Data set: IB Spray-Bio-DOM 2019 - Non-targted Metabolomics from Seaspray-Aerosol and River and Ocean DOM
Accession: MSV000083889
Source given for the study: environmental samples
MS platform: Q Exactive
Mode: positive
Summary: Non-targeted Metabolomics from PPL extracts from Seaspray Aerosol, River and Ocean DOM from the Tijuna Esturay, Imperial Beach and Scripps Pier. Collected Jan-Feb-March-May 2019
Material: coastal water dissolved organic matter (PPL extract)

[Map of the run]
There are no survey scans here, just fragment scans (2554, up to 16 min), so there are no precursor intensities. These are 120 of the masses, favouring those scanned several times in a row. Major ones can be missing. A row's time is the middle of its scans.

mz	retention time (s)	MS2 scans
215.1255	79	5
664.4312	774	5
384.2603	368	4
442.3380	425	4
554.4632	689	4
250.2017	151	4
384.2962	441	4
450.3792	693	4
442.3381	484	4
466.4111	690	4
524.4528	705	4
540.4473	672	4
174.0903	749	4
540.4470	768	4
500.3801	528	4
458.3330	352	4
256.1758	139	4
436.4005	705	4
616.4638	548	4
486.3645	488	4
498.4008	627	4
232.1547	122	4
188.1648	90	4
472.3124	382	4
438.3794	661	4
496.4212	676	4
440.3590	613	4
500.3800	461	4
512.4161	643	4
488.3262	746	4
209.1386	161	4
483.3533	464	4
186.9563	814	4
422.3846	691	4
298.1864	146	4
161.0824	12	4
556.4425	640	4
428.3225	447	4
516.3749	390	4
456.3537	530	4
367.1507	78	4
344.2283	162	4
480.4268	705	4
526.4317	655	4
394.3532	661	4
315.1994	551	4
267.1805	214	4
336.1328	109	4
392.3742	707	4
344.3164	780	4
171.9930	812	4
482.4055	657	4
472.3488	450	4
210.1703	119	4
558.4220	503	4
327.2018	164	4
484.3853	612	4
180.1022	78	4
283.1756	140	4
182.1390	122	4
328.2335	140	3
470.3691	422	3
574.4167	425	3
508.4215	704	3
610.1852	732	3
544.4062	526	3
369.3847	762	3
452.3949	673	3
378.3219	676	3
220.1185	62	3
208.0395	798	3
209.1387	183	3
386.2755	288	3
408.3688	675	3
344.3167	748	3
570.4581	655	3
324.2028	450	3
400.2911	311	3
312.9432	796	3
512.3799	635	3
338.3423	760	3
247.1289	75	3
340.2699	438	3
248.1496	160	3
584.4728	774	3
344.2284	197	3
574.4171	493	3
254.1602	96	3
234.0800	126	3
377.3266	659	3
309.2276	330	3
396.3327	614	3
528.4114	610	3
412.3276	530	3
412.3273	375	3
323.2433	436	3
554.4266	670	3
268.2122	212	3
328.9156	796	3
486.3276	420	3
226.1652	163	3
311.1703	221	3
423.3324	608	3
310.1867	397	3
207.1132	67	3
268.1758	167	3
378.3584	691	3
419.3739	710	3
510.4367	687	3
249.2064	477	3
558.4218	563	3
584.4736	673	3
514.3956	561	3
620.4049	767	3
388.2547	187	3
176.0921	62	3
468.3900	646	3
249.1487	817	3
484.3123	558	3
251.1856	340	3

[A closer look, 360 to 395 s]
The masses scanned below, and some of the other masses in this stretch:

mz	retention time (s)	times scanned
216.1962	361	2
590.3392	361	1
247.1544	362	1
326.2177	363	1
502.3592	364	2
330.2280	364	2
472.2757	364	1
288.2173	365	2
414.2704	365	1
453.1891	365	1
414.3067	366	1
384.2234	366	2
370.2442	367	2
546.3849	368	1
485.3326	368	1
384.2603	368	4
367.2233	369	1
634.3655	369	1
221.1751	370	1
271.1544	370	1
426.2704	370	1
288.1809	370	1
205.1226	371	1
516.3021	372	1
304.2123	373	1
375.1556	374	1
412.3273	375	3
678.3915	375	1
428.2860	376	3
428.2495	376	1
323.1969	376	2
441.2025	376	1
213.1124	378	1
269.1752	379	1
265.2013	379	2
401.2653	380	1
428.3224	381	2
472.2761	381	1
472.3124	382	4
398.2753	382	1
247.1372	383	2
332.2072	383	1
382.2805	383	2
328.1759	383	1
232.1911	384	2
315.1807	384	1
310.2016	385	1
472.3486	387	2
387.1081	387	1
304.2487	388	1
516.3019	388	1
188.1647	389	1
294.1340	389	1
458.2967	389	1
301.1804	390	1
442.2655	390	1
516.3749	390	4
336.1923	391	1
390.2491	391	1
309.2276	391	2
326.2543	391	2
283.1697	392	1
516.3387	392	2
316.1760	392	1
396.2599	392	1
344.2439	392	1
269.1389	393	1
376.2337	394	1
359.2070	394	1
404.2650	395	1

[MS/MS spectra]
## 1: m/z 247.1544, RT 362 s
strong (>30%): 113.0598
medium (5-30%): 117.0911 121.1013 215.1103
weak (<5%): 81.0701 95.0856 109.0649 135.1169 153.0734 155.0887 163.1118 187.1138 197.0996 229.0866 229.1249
C12H23O5+; most likely C12H22O5 as [M+H]+. No structure assigned.
Annotated peaks:
81.0701 = C6H9+
113.0598 = C6H9O2+
117.0911 = C6H13O2+
121.1013 = C9H13+

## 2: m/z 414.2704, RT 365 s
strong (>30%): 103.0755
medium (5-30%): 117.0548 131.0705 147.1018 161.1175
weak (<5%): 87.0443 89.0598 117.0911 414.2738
C18H40NO9+; most likely C18H36O9 as [M+NH4]+. No structure assigned.
Annotated peaks:
103.0755 = C5H11O2+
117.0548 = C5H9O3+
117.0911 = C6H13O2+
131.0705 = C6H11O3+
147.1018 = C7H15O3+
161.1175 = C8H17O3+
414.2738 = C18H40NO9+ precursor
Possible structures for C18H36O9 [M+NH4]+ (probability):
0.18 CCOC(=O)CCOCCOCCOCCOCCOCCOCCOC
0.05 COCCOCCOCCOCCOCCOCCOCCOCCC=O
0.04 COCCOCCOCCOCCOCCOCCOCCOCC1CO1
0.73 something else

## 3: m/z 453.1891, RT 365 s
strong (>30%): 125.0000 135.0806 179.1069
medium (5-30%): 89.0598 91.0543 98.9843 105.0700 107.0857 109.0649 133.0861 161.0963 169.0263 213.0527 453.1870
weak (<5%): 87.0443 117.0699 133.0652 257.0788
Small ions: 135.0806 C9H11O+, 109.0649 C7H9O+, 107.0857 C8H11+, 105.0700 C8H9+, 91.0543 C7H7+, 89.0598 C4H9O2+. Candidate ion formulas, none certain: C19H34O10P+, score 0.41; C24H30NaO7+, score 0.17. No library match.

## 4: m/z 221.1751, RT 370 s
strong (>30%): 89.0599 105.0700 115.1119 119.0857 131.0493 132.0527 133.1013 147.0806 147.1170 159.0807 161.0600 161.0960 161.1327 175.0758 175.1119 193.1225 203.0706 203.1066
C11H25O4+; most likely C11H24O4 as [M+H]+. No structure assigned. Some main peaks are unassigned, so the spectrum may be mixed.

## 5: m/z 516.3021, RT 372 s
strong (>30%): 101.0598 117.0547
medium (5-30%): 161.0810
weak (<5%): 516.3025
C22H46NO12+; most likely C22H42O12 as [M+NH4]+. No structure assigned. Class: Carboxylic acids and derivatives.
Annotated peaks:
101.0598 = C5H9O2+
117.0547 = C5H9O3+
161.0810 = C7H13O4+
516.3025 = C22H46NO12+ precursor
Possible structures for C22H42O12 [M+NH4]+ (probability):
0.06 CCOC(=O)CCOCCOCCOCCOCCOCCOCCOCCOCC(=O)OC
0.05 COC(=O)COCCOCCOCCOCCOCCOCCOCCOCCOCC(C)=O (in silico)
0.03 COC(=O)CCCOCCOCCOCCOCCOCCOCCOCCOCC(=O)OC (in silico)
0.86 something else

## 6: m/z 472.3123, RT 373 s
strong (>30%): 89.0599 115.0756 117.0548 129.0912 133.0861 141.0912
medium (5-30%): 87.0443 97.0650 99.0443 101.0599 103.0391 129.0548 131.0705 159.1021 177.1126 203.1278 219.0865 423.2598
C21H46NO10+; most likely C21H42O10 as [M+NH4]+. No structure assigned. A better scan would help confirm this.
Annotated peaks:
87.0443 = C4H7O2+
89.0599 = C4H9O2+
97.0650 = C6H9O+
99.0443 = C5H7O2+
101.0599 = C5H9O2+
103.0391 = C4H7O3+
115.0756 = C6H11O2+
117.0548 = C5H9O3+
129.0548 = C6H9O3+
129.0912 = C7H13O2+
131.0705 = C6H11O3+
141.0912 = C8H13O2+
159.1021 = C8H15O3+
177.1126 = C8H17O4+
203.1278 = C10H19O4+
219.0865 = C9H15O6+
423.2598 = C20H39O9+
Possible structures for C21H42O10 [M+NH4]+ (probability):
0.23 COC(=O)CCOCCOCCOCCOCCOCCOCCOCCOC(C)C
0.11 CCOCCOCCOCCOCCOCCOCCOCCOCCC(=O)OCC
0.03 CCCOCCOCCOCCOCCOCCOCCOCCOCCC(=O)OC
0.63 something else

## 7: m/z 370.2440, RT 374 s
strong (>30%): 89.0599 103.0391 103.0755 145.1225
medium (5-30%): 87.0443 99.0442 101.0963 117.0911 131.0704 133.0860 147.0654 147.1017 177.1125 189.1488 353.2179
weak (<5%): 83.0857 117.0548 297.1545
C16H36NO8+; most likely C16H32O8 as [M+NH4]+. No structure assigned.
Annotated peaks:
83.0857 = C6H11+
87.0443 = C4H7O2+
89.0599 = C4H9O2+
99.0442 = C5H7O2+
101.0963 = C6H13O+
103.0391 = C4H7O3+
103.0755 = C5H11O2+
117.0548 = C5H9O3+
117.0911 = C6H13O2+
131.0704 = C6H11O3+
145.1225 = C8H17O2+
147.0654 = C6H11O4+
147.1017 = C7H15O3+
177.1125 = C8H17O4+
189.1488 = C10H21O3+
297.1545 = C12H25O8+ (loss of C4H11N)
353.2179 = C16H33O8+ (loss of NH3)
Possible structures for C16H32O8 [M+NH4]+ (probability):
0.43 CCCCOCCOCCOCCOCCOCCOCC(=O)O
0.57 something else

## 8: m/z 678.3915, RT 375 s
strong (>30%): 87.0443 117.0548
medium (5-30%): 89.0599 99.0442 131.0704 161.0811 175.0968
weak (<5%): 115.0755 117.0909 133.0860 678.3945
[M+NH4]+ of C29H56O16; a weak lead is COC(=O)CCOCCOCCOCCOCCOCCOCCOCCOCCOCCOCCOCCOCC(=O)OC or something close to it.
Annotated peaks:
87.0443 = C4H7O2+
89.0599 = C4H9O2+
99.0442 = C5H7O2+
115.0755 = C6H11O2+
117.0548 = C5H9O3+
131.0704 = C6H11O3+
161.0811 = C7H13O4+
175.0968 = C8H15O4+
678.3945 = C29H60NO16+ precursor
Possible structures for C29H56O16 [M+NH4]+ (probability):
0.37 COC(=O)CCOCCOCCOCCOCCOCCOCCOCCOCCOCCOCCOCCOCC(=O)OC
0.25 COC(=O)CCOCCOCCOCCOCCOCCOCCOCCOCCOCCOCCOCCOCCC(=O)O
0.07 CC(=O)OCCOCCOCCOCCOCCOCCOCCOCCOCCOCCOCCOCCOCCC(=O)O
0.04 COC(=O)COCCOCCOCCOCCOCCOCCOCCOCCOCCOCCOCCOCCOC(C)=O
0.27 something else

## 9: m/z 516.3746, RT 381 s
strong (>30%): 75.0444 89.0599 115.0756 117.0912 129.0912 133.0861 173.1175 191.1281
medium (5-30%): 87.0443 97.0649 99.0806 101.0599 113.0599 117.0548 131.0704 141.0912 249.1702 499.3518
C24H54NO10+; most likely C24H50O10 as [M+NH4]+. No structure assigned.
Annotated peaks:
75.0444 = C3H7O2+
87.0443 = C4H7O2+
89.0599 = C4H9O2+
97.0649 = C6H9O+
99.0806 = C6H11O+
101.0599 = C5H9O2+
113.0599 = C6H9O2+
115.0756 = C6H11O2+
117.0548 = C5H9O3+
117.0912 = C6H13O2+
129.0912 = C7H13O2+
131.0704 = C6H11O3+
141.0912 = C8H13O2+
173.1175 = C9H17O3+
191.1281 = C9H19O4+
249.1702 = C12H25O5+

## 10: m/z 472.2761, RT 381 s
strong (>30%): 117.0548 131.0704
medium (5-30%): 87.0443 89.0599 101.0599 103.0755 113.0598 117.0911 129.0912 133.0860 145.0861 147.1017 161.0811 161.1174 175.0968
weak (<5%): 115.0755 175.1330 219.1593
C20H42NO11+; most likely C20H38O11 as [M+NH4]+. No structure assigned. Class: Carboxylic acids and derivatives.
Annotated peaks:
87.0443 = C4H7O2+
89.0599 = C4H9O2+
101.0599 = C5H9O2+
103.0755 = C5H11O2+
113.0598 = C6H9O2+
115.0755 = C6H11O2+
117.0548 = C5H9O3+
117.0911 = C6H13O2+
129.0912 = C7H13O2+
131.0704 = C6H11O3+
145.0861 = C7H13O3+
147.1017 = C7H15O3+
161.0811 = C7H13O4+
161.1174 = C8H17O3+
175.0968 = C8H15O4+
175.1330 = C9H19O3+
219.1593 = C11H23O4+
Possible structures for C20H38O11 [M+NH4]+ (probability):
0.17 CCOC(=O)CCOCCOCCOCCOCCOCCOCCOCC(=O)OC
0.16 COC(=O)CCOCCOCCOCCOCCOCCOCCOCCC(=O)OC
0.09 CCOC(=O)COCCOCCOCCOCCOCCOCCOCC(=O)OCC
0.58 something else

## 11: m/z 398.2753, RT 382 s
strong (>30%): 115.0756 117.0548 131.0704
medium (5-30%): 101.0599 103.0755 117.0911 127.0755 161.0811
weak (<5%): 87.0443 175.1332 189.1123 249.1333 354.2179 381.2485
C18H40NO8+; most likely C18H36O8 as [M+NH4]+. No structure assigned.
Annotated peaks:
101.0599 = C5H9O2+
103.0755 = C5H11O2+
115.0756 = C6H11O2+
117.0548 = C5H9O3+
117.0911 = C6H13O2+
127.0755 = C7H11O2+
131.0704 = C6H11O3+
161.0811 = C7H13O4+

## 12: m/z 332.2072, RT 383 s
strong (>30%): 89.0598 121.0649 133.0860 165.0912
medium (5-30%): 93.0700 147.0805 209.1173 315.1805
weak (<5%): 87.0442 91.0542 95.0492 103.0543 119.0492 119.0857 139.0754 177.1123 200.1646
[M+NH4]+ of C16H26O6, probably 2-[2-[2-[2-(2-phenoxyethoxy)ethoxy]ethoxy]ethoxy]ethanol, OCCOCCOCCOCCOCCOc1ccccc1. Class: Phenol ethers.
Annotated peaks:
89.0598 = C4H9O2+
91.0542 = C7H7+
93.0700 = C7H9+
121.0649 = C8H9O+
147.0805 = C10H11O+
165.0912 = C10H13O2+
177.1123 = C8H17O4+
315.1805 = C16H27O6+ (loss of NH3)
Possible structures for C16H26O6 [M+NH4]+ (probability):
0.76 2-[2-[2-[2-(2-phenoxyethoxy)ethoxy]ethoxy]ethoxy]ethanol, OCCOCCOCCOCCOCCOc1ccccc1
0.24 something else

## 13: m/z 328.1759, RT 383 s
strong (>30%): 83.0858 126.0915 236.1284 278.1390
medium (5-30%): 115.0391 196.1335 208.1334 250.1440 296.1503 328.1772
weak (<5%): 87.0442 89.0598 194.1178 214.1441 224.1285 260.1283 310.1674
The ion is C16H26NO6+.
Annotated peaks:
83.0858 = C6H11+
115.0391 = C5H7O3+
126.0915 = C7H12NO+
196.1335 = C11H18NO2+
208.1334 = C12H18NO2+
224.1285 = C12H18NO3+
236.1284 = C13H18NO3+ (loss of C3H8O3)
250.1440 = C14H20NO3+ (loss of C2H6O3)
278.1390 = C15H20NO4+
296.1503 = C15H22NO5+ (loss of CH4O)
328.1772 = C16H26NO6+ precursor

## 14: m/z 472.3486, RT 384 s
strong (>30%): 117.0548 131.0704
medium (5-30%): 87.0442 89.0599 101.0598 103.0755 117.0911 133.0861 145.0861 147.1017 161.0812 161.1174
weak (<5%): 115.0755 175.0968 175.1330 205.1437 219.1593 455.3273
C22H50NO9+; most likely C22H46O9 as [M+NH4]+. No structure assigned. Class: Organooxygen compounds.
Annotated peaks:
87.0442 = C4H7O2+
89.0599 = C4H9O2+
101.0598 = C5H9O2+
103.0755 = C5H11O2+
117.0548 = C5H9O3+
117.0911 = C6H13O2+
131.0704 = C6H11O3+
145.0861 = C7H13O3+
147.1017 = C7H15O3+
161.0812 = C7H13O4+
161.1174 = C8H17O3+
175.0968 = C8H15O4+

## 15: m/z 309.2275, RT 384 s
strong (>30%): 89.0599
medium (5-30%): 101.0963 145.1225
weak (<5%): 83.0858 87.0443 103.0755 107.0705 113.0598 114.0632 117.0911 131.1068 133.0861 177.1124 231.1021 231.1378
C15H33O6+; most likely C15H32O6 as [M+H]+. No structure assigned. Class: Organooxygen compounds.
Annotated peaks:
83.0858 = C6H11+
87.0443 = C4H7O2+
89.0599 = C4H9O2+
101.0963 = C6H13O+
113.0598 = C6H9O2+
145.1225 = C8H17O2+
177.1124 = C8H17O4+

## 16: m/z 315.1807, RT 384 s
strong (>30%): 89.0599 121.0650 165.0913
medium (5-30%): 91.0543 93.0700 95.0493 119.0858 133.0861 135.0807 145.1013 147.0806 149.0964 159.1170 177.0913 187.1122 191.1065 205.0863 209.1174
Comes out with scan 12, and the two masses fit one molecule, C16H26O6, as [M+NH4]+ there and [M+H]+ here. [M+H]+ of C16H26O6; best candidate, uncertain: 2-[2-[2-[2-(2-phenoxyethoxy)ethoxy]ethoxy]ethoxy]ethanol, OCCOCCOCCOCCOCCOc1ccccc1. Class: Phenol ethers.
Annotated peaks:
89.0599 = C4H9O2+
91.0543 = C7H7+
93.0700 = C7H9+
95.0493 = C6H7O+
119.0858 = C9H11+
121.0650 = C8H9O+
135.0807 = C9H11O+
145.1013 = C11H13+
147.0806 = C10H11O+
149.0964 = C10H13O+
159.1170 = C12H15+
165.0913 = C10H13O2+
187.1122 = C13H15O+
209.1174 = C12H17O3+
Possible structures for C16H26O6 [M+H]+ (probability):
0.66 2-[2-[2-[2-(2-phenoxyethoxy)ethoxy]ethoxy]ethoxy]ethanol, OCCOCCOCCOCCOCCOc1ccccc1
0.34 something else

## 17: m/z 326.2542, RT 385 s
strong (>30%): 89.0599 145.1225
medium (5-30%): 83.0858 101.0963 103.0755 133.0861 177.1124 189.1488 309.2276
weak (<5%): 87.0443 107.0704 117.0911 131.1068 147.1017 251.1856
Comes out with scan 15, and the two masses fit one molecule, C15H32O6, as [M+H]+ there and [M+NH4]+ here. That would make the ion C15H36NO6+.
Annotated peaks:
83.0858 = C6H11+
89.0599 = C4H9O2+
101.0963 = C6H13O+
103.0755 = C5H11O2+
131.1068 = C7H15O2+
145.1225 = C8H17O2+
177.1124 = C8H17O4+
309.2276 = C15H33O6+ (loss of NH3)
Possible structures for C15H32O6 [M+NH4]+ (probability):
0.09 CCCCOCCOCCOCCOCCOCCCO (in silico)
0.03 CCCCOCCOCCOCCOCCOCC(C)O (in silico)
0.88 something else

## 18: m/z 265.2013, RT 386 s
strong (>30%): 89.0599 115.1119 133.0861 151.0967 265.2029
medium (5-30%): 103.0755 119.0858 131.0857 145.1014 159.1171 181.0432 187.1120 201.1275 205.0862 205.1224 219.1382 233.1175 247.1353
C13H29O5+; most likely C13H28O5 as [M+H]+. No structure assigned. Class: Organooxygen compounds.
Annotated peaks:
89.0599 = C4H9O2+
103.0755 = C5H11O2+
115.1119 = C7H15O+
119.0858 = C9H11+
131.0857 = C10H11+
145.1014 = C11H13+
151.0967 = C6H15O4+
265.2029 = C13H29O5+ precursor
Possible structures for C13H28O5 [M+H]+ (probability):
0.10 2-[2-[2-(1-butoxypropan-2-yloxy)ethoxy]ethoxy]ethanol, CCCCOCC(C)OCCOCCOCCO
0.03 CCCCOCCCOCCOCCOCCO (in silico)
0.87 something else

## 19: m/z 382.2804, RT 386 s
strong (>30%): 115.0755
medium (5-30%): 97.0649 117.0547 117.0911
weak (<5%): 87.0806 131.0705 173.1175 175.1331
C18H40NO7+; most likely C18H36O7 as [M+NH4]+. No structure assigned. Class: Organooxygen compounds.
Annotated peaks:
97.0649 = C6H9O+
115.0755 = C6H11O2+
117.0547 = C5H9O3+
117.0911 = C6H13O2+
173.1175 = C9H17O3+
Possible structures for C18H36O7 [M+NH4]+ (probability):
0.07 CC(O)COC(C)COC(C)COC(C)COC(C)COCC1CO1 (in silico)
0.04 CC(O)COC(C)COCC(C)OCC(C)OCC1COC(C)(C)O1
0.03 CC(=O)COCC(C)OCC(C)OCC(C)OCC(C)OCC(C)O (in silico)
0.86 something else

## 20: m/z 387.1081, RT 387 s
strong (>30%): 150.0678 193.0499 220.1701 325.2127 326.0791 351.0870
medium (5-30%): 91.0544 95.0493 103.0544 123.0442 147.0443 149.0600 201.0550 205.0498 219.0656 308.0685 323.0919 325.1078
C20H19O8+; most likely C20H18O8 as [M+H]+. No structure assigned.
Annotated peaks:
91.0544 = C7H7+
95.0493 = C6H7O+
103.0544 = C8H7+
123.0442 = C7H7O2+
147.0443 = C9H7O2+
149.0600 = C9H9O2+
150.0678 = C9H10O2+•
193.0499 = C10H9O4+
201.0550 = C12H9O3+
205.0498 = C11H9O4+
219.0656 = C12H11O4+
308.0685 = C18H12O5+•
323.0919 = C19H15O5+ (loss of CH2O2 + H2O)
325.1078 = C19H17O5+ (loss of CH2O3)
326.0791 = C18H14O6+•
351.0870 = C20H15O6+ (loss of 2 H2O)

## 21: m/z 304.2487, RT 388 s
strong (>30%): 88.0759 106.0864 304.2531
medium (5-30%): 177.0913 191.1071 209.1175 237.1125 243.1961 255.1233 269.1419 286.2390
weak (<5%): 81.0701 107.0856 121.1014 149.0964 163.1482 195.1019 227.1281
C16H34NO4+; most likely C16H33NO4 as [M+H]+. No structure assigned. Class: Fatty Acyls.
Annotated peaks:
81.0701 = C6H9+
88.0759 = C4H10NO+
106.0864 = C4H12NO2+
107.0856 = C8H11+
121.1014 = C9H13+
149.0964 = C10H13O+
163.1482 = C12H19+
243.1961 = C14H27O3+ (loss of C2H7NO)
286.2390 = C16H32NO3+ (loss of H2O)
Possible structures for C16H33NO4 [M+H]+ (probability):
0.09 O=C(CCCCCCCCCCCO)N(CCO)CCO (in silico)
0.03 O=C(CCCCCCCCCCCO)OCCNCCO (in silico)
0.88 something else

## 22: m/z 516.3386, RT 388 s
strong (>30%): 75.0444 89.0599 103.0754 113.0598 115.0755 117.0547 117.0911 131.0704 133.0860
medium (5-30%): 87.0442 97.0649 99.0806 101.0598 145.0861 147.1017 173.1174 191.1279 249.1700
C23H50NO11+; most likely C23H46O11 as [M+NH4]+. No structure assigned.
Annotated peaks:
75.0444 = C3H7O2+
87.0442 = C4H7O2+
89.0599 = C4H9O2+
97.0649 = C6H9O+
99.0806 = C6H11O+
101.0598 = C5H9O2+
103.0754 = C5H11O2+
113.0598 = C6H9O2+
115.0755 = C6H11O2+
117.0547 = C5H9O3+
117.0911 = C6H13O2+
131.0704 = C6H11O3+
145.0861 = C7H13O3+
147.1017 = C7H15O3+
173.1174 = C9H17O3+
191.1279 = C9H19O4+
249.1700 = C12H25O5+

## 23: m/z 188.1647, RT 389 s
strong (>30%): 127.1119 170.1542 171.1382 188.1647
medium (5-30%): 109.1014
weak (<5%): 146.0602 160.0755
The ion is C10H22NO2+.
Annotated peaks:
109.1014 = C8H13+
127.1119 = C8H15O+ (loss of C2H7NO)
170.1542 = C10H20NO+ (loss of H2O)
171.1382 = C10H19O2+ (loss of NH3)
188.1647 = C10H22NO2+ precursor

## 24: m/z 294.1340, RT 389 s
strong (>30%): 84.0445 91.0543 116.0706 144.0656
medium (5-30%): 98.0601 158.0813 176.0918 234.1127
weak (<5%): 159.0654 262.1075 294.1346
The ion is C15H20NO5+. Class: Carboxylic acids and derivatives.
Annotated peaks:
84.0445 = C4H6NO+
91.0543 = C7H7+
98.0601 = C5H8NO+
116.0706 = C5H10NO2+
144.0656 = C6H10NO3+
158.0813 = C7H12NO3+
176.0918 = C7H14NO4+
234.1127 = C13H16NO3+ (loss of C2H4O2)
294.1346 = C15H20NO5+ precursor

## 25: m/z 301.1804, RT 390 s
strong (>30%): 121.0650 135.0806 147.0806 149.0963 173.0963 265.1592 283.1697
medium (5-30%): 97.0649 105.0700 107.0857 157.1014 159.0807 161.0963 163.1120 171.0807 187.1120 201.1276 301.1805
C19H25O3+; most likely C19H24O3 as [M+H]+. No structure assigned. Class: Steroids and steroid derivatives.
Annotated peaks:
97.0649 = C6H9O+
105.0700 = C8H9+
107.0857 = C8H11+
121.0650 = C8H9O+
135.0806 = C9H11O+
147.0806 = C10H11O+
149.0963 = C10H13O+
157.1014 = C12H13+
159.0807 = C11H11O+
161.0963 = C11H13O+
163.1120 = C11H15O+
171.0807 = C12H11O+
173.0963 = C12H13O+
187.1120 = C13H15O+
201.1276 = C14H17O+
265.1592 = C19H21O+ (loss of 2 H2O)
283.1697 = C19H23O2+ (loss of H2O)
301.1805 = C19H25O3+ precursor
Possible structures for C19H24O3 [M+H]+ (probability):
0.15 CC12C=CC(=O)C=C1CCC1C2C(O)CC2(C)C(=O)CCC12
0.04 CC12C=CC(=O)CC1=CC(O)C1C2CCC2(C)C(=O)CCC12
0.03 CC12C=CC(=O)C=C1CCC1C2CC(O)C2(C)C(=O)CCC12
0.03 14-Hydroxyandrosta-1,4-diene-3,17-dione, CC12C=CC(=O)C=C1CCC1C2CCC2(C)C(=O)CCC12O
0.75 something else

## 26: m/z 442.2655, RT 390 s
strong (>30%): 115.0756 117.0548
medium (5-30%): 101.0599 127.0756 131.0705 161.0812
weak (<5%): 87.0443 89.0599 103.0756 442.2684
C19H40NO10+; most likely C19H36O10 as [M+NH4]+. No structure assigned. Class: Carboxylic acids and derivatives.
Annotated peaks:
101.0599 = C5H9O2+
115.0756 = C6H11O2+
117.0548 = C5H9O3+
127.0756 = C7H11O2+
131.0705 = C6H11O3+
161.0812 = C7H13O4+
442.2684 = C19H40NO10+ precursor
Possible structures (probability):
0.46 C=COCCOCCOCCOCCOCCOCCOCCOCC(=O)OC as [M+NH4]+
0.06 NCCOCCOCCOCCOCCOCCOCCOCCOCCC(=O)O as [M+H]+
0.04 C=COCCOCCOCCOCCOCCOCCOCCOCCC(=O)O as [M+NH4]+
0.04 COC(=O)COCCOCCOCCOCCOCCOCCOCCOCCN as [M+H]+
0.03 COC(=O)COCCOCCOCCOCCOCCOCC(=O)OC(C)(C)C as [M+NH4]+
0.37 something else

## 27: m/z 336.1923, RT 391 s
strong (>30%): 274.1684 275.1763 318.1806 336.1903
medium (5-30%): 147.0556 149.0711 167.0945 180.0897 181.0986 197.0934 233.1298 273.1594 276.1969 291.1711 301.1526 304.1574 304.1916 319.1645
Neutral losses: CH3NO to 291.1711. No formula scored well. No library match.

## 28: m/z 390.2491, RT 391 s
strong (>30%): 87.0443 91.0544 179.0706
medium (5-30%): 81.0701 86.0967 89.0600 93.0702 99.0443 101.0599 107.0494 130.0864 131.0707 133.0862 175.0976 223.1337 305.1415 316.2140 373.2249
[M+NH4]+ of C19H32O7; best candidate, uncertain: OCCOCCOCCOCCOCCOCCOCc1ccccc1. Class: Benzene and substituted derivatives. A better scan would help confirm this.
Annotated peaks:
81.0701 = C6H9+
87.0443 = C4H7O2+
89.0600 = C4H9O2+
91.0544 = C7H7+
93.0702 = C7H9+
99.0443 = C5H7O2+
101.0599 = C5H9O2+
107.0494 = C7H7O+
131.0707 = C6H11O3+
175.0976 = C8H15O4+
179.0706 = C10H11O3+
Possible structures for C19H32O7 [M+NH4]+ (probability):
0.69 OCCOCCOCCOCCOCCOCCOCc1ccccc1
0.31 something else

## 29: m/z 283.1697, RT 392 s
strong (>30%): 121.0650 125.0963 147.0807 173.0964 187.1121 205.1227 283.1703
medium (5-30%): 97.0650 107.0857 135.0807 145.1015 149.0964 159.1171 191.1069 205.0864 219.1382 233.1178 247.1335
Appears at about the same time as scan 25, and together they fit one molecule, C19H24O3, as [M+H]+ there and [M+H-H2O]+ here. The ion is then C19H23O2+.
Annotated peaks:
97.0650 = C6H9O+
107.0857 = C8H11+
121.0650 = C8H9O+
125.0963 = C8H13O+
135.0807 = C9H11O+
145.1015 = C11H13+
147.0807 = C10H11O+
149.0964 = C10H13O+
159.1171 = C12H15+
173.0964 = C12H13O+
187.1121 = C13H15O+ (loss of C6H8O)
191.1069 = C12H15O2+ (loss of C7H8)
205.1227 = C13H17O2+ (loss of C6H6)
219.1382 = C14H19O2+ (loss of C5H4)
283.1703 = C19H23O2+ precursor
Possible structures for C19H22O2 [M+H]+ (probability):
0.19 CC12C=CC(=O)C=C1CCC1C2=CCC2(C)C(=O)CCC12
0.81 something else

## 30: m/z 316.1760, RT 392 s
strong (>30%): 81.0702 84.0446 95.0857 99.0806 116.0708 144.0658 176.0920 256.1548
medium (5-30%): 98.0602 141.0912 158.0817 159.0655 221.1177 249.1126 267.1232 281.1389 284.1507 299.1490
The ion is C15H26NO6+.
Annotated peaks:
81.0702 = C6H9+
84.0446 = C4H6NO+
95.0857 = C7H11+
98.0602 = C5H8NO+
99.0806 = C6H11O+
116.0708 = C5H10NO2+
141.0912 = C8H13O2+
144.0658 = C6H10NO3+
158.0817 = C7H12NO3+
159.0655 = C7H11O4+
176.0920 = C7H14NO4+
221.1177 = C13H17O3+
249.1126 = C14H17O4+
256.1548 = C13H22NO4+ (loss of C2H4O2)
267.1232 = C14H19O5+
281.1389 = C15H21O5+ (loss of H2O + NH3)
284.1507 = C14H22NO5+ (loss of CH4O)
299.1490 = C15H23O6+ (loss of NH3)

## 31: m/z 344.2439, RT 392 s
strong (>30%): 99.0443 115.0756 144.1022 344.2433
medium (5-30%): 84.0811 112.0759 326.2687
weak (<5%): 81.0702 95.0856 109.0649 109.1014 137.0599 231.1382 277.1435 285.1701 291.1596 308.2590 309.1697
The ion is C18H34NO5+.
Annotated peaks:
84.0811 = C5H10N+
99.0443 = C5H7O2+
112.0759 = C6H10NO+
115.0756 = C6H11O2+
137.0599 = C8H9O2+
144.1022 = C7H14NO2+
285.1701 = C15H25O5+ (loss of C3H9N)
344.2433 = C18H34NO5+ precursor

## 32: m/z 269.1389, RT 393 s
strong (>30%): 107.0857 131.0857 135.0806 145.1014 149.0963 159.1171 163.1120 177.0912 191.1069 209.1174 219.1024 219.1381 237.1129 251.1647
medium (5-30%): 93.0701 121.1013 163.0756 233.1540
The ion is C14H21O5+.
Annotated peaks:
93.0701 = C7H9+
107.0857 = C8H11+
121.1013 = C9H13+
131.0857 = C10H11+
135.0806 = C9H11O+
145.1014 = C11H13+
149.0963 = C10H13O+
159.1171 = C12H15+
163.0756 = C10H11O2+
163.1120 = C11H15O+
177.0912 = C11H13O2+ (loss of C3H8O3)
191.1069 = C12H15O2+ (loss of C2H6O3)
209.1174 = C12H17O3+ (loss of C2H4O2)
219.1024 = C13H15O3+
237.1129 = C13H17O4+ (loss of CH4O)

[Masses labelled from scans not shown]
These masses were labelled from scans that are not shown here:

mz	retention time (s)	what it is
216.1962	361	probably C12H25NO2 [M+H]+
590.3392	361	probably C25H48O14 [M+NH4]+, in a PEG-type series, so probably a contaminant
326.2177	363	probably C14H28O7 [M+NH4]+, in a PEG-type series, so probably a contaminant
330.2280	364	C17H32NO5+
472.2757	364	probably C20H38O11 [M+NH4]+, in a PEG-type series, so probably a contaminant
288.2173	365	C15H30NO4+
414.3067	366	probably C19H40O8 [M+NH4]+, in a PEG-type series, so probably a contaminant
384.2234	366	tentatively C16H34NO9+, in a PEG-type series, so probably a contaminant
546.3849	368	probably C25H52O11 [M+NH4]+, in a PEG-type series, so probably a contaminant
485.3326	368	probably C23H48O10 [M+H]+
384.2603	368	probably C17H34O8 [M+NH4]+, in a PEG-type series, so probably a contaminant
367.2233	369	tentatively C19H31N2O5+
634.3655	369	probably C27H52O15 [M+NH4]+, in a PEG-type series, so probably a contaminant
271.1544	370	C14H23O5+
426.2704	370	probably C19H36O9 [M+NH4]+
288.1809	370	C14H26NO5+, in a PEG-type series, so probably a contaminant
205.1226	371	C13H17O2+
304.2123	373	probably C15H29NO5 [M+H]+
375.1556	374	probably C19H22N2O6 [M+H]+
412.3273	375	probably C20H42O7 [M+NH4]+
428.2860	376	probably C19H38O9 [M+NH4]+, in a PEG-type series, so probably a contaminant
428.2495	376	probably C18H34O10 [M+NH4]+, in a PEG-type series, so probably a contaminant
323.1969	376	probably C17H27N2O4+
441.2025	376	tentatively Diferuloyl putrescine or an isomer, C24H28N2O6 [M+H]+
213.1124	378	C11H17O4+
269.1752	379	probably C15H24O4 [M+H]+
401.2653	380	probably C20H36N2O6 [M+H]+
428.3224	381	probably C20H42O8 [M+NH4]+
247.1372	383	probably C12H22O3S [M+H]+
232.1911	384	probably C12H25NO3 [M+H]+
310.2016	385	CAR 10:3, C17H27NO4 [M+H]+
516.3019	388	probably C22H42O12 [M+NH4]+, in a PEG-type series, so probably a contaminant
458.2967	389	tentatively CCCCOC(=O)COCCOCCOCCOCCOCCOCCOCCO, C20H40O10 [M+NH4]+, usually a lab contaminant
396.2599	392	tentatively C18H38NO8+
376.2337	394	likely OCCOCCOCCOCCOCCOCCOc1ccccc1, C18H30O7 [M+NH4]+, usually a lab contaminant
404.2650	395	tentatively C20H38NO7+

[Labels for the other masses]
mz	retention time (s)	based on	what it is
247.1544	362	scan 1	probably C12H22O5 [M+H]+
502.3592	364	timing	probably [M+NH4]+ of the molecule that gives 485.3326 (C23H48O10)
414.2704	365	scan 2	probably C18H36O9 [M+NH4]+, in a PEG-type series, so probably a contaminant
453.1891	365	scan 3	no label
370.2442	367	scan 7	probably C16H32O8 [M+NH4]+, in a PEG-type series, so probably a contaminant
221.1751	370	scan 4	probably C11H24O4 [M+H]+ (the spectrum may be mixed)
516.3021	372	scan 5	probably C22H42O12 [M+NH4]+, in a PEG-type series, so probably a contaminant
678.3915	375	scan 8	tentatively COC(=O)CCOCCOCCOCCOCCOCCOCCOCCOCCOCCOCCOCCOCC(=O)OC or an isomer, C29H56O16 [M+NH4]+, usually a lab contaminant
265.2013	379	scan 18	probably C13H28O5 [M+H]+
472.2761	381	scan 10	probably C20H38O11 [M+NH4]+, in a PEG-type series, so probably a contaminant
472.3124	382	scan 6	probably C21H42O10 [M+NH4]+, in a PEG-type series, so probably a contaminant
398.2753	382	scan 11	probably C18H36O8 [M+NH4]+
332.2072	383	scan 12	likely 2-[2-[2-[2-(2-phenoxyethoxy)ethoxy]ethoxy]ethoxy]ethanol, C16H26O6 [M+NH4]+, usually a lab contaminant
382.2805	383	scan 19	probably C18H36O7 [M+NH4]+
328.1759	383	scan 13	C16H26NO6+
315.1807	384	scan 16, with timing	probably [M+H]+ of the molecule that gives 332.2072 (C16H26O6), usually a lab contaminant
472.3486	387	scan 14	probably C22H46O9 [M+NH4]+
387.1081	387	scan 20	probably C20H18O8 [M+H]+
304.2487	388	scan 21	probably C16H33NO4 [M+H]+
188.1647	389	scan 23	C10H22NO2+
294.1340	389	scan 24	C15H20NO5+
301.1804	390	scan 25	probably C19H24O3 [M+H]+
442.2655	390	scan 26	probably C19H36O10 [M+NH4]+
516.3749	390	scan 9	probably C24H50O10 [M+NH4]+
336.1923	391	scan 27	no label
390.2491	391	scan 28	tentatively OCCOCCOCCOCCOCCOCCOCc1ccccc1, C19H32O7 [M+NH4]+, usually a lab contaminant
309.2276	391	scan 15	probably C15H32O6 [M+H]+
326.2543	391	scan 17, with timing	probably [M+NH4]+ of the molecule that gives 309.2276 (C15H32O6)
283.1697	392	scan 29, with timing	probably [M+H-H2O]+ of the molecule that gives 301.1804 (C19H24O3)
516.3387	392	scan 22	probably C23H46O11 [M+NH4]+, in a PEG-type series, so probably a contaminant
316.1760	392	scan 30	C15H26NO6+
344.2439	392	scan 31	C18H34NO5+
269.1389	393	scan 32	C14H21O5+
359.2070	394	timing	probably [M+H]+ of the molecule that gives 376.2337 (likely OCCOCCOCCOCCOCCOCCOc1ccccc1), usually a lab contaminant

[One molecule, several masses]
- At 368 s, 2 masses probably come from one molecule, C23H48O10: 485.3326 [M+H]+ and 502.3592 [M+NH4]+.
- At 383 s, 2 masses probably come from one molecule, likely 2-[2-[2-[2-(2-phenoxyethoxy)ethoxy]ethoxy]ethoxy]ethanol (C16H26O6), usually a lab contaminant: 332.2072 [M+NH4]+ and 315.1807 [M+H]+.
- At 390 s, 2 masses probably come from one molecule, C19H24O3: 301.1804 [M+H]+ and 283.1697 [M+H-H2O]+.
- At 391 s, 2 masses probably come from one molecule, C15H32O6: 309.2276 [M+H]+ and 326.2543 [M+NH4]+.
- At 394 s, 2 masses probably come from one molecule, likely OCCOCCOCCOCCOCCOCCOc1ccccc1 (C18H30O7), usually a lab contaminant: 376.2337 [M+NH4]+ and 359.2070 [M+H]+.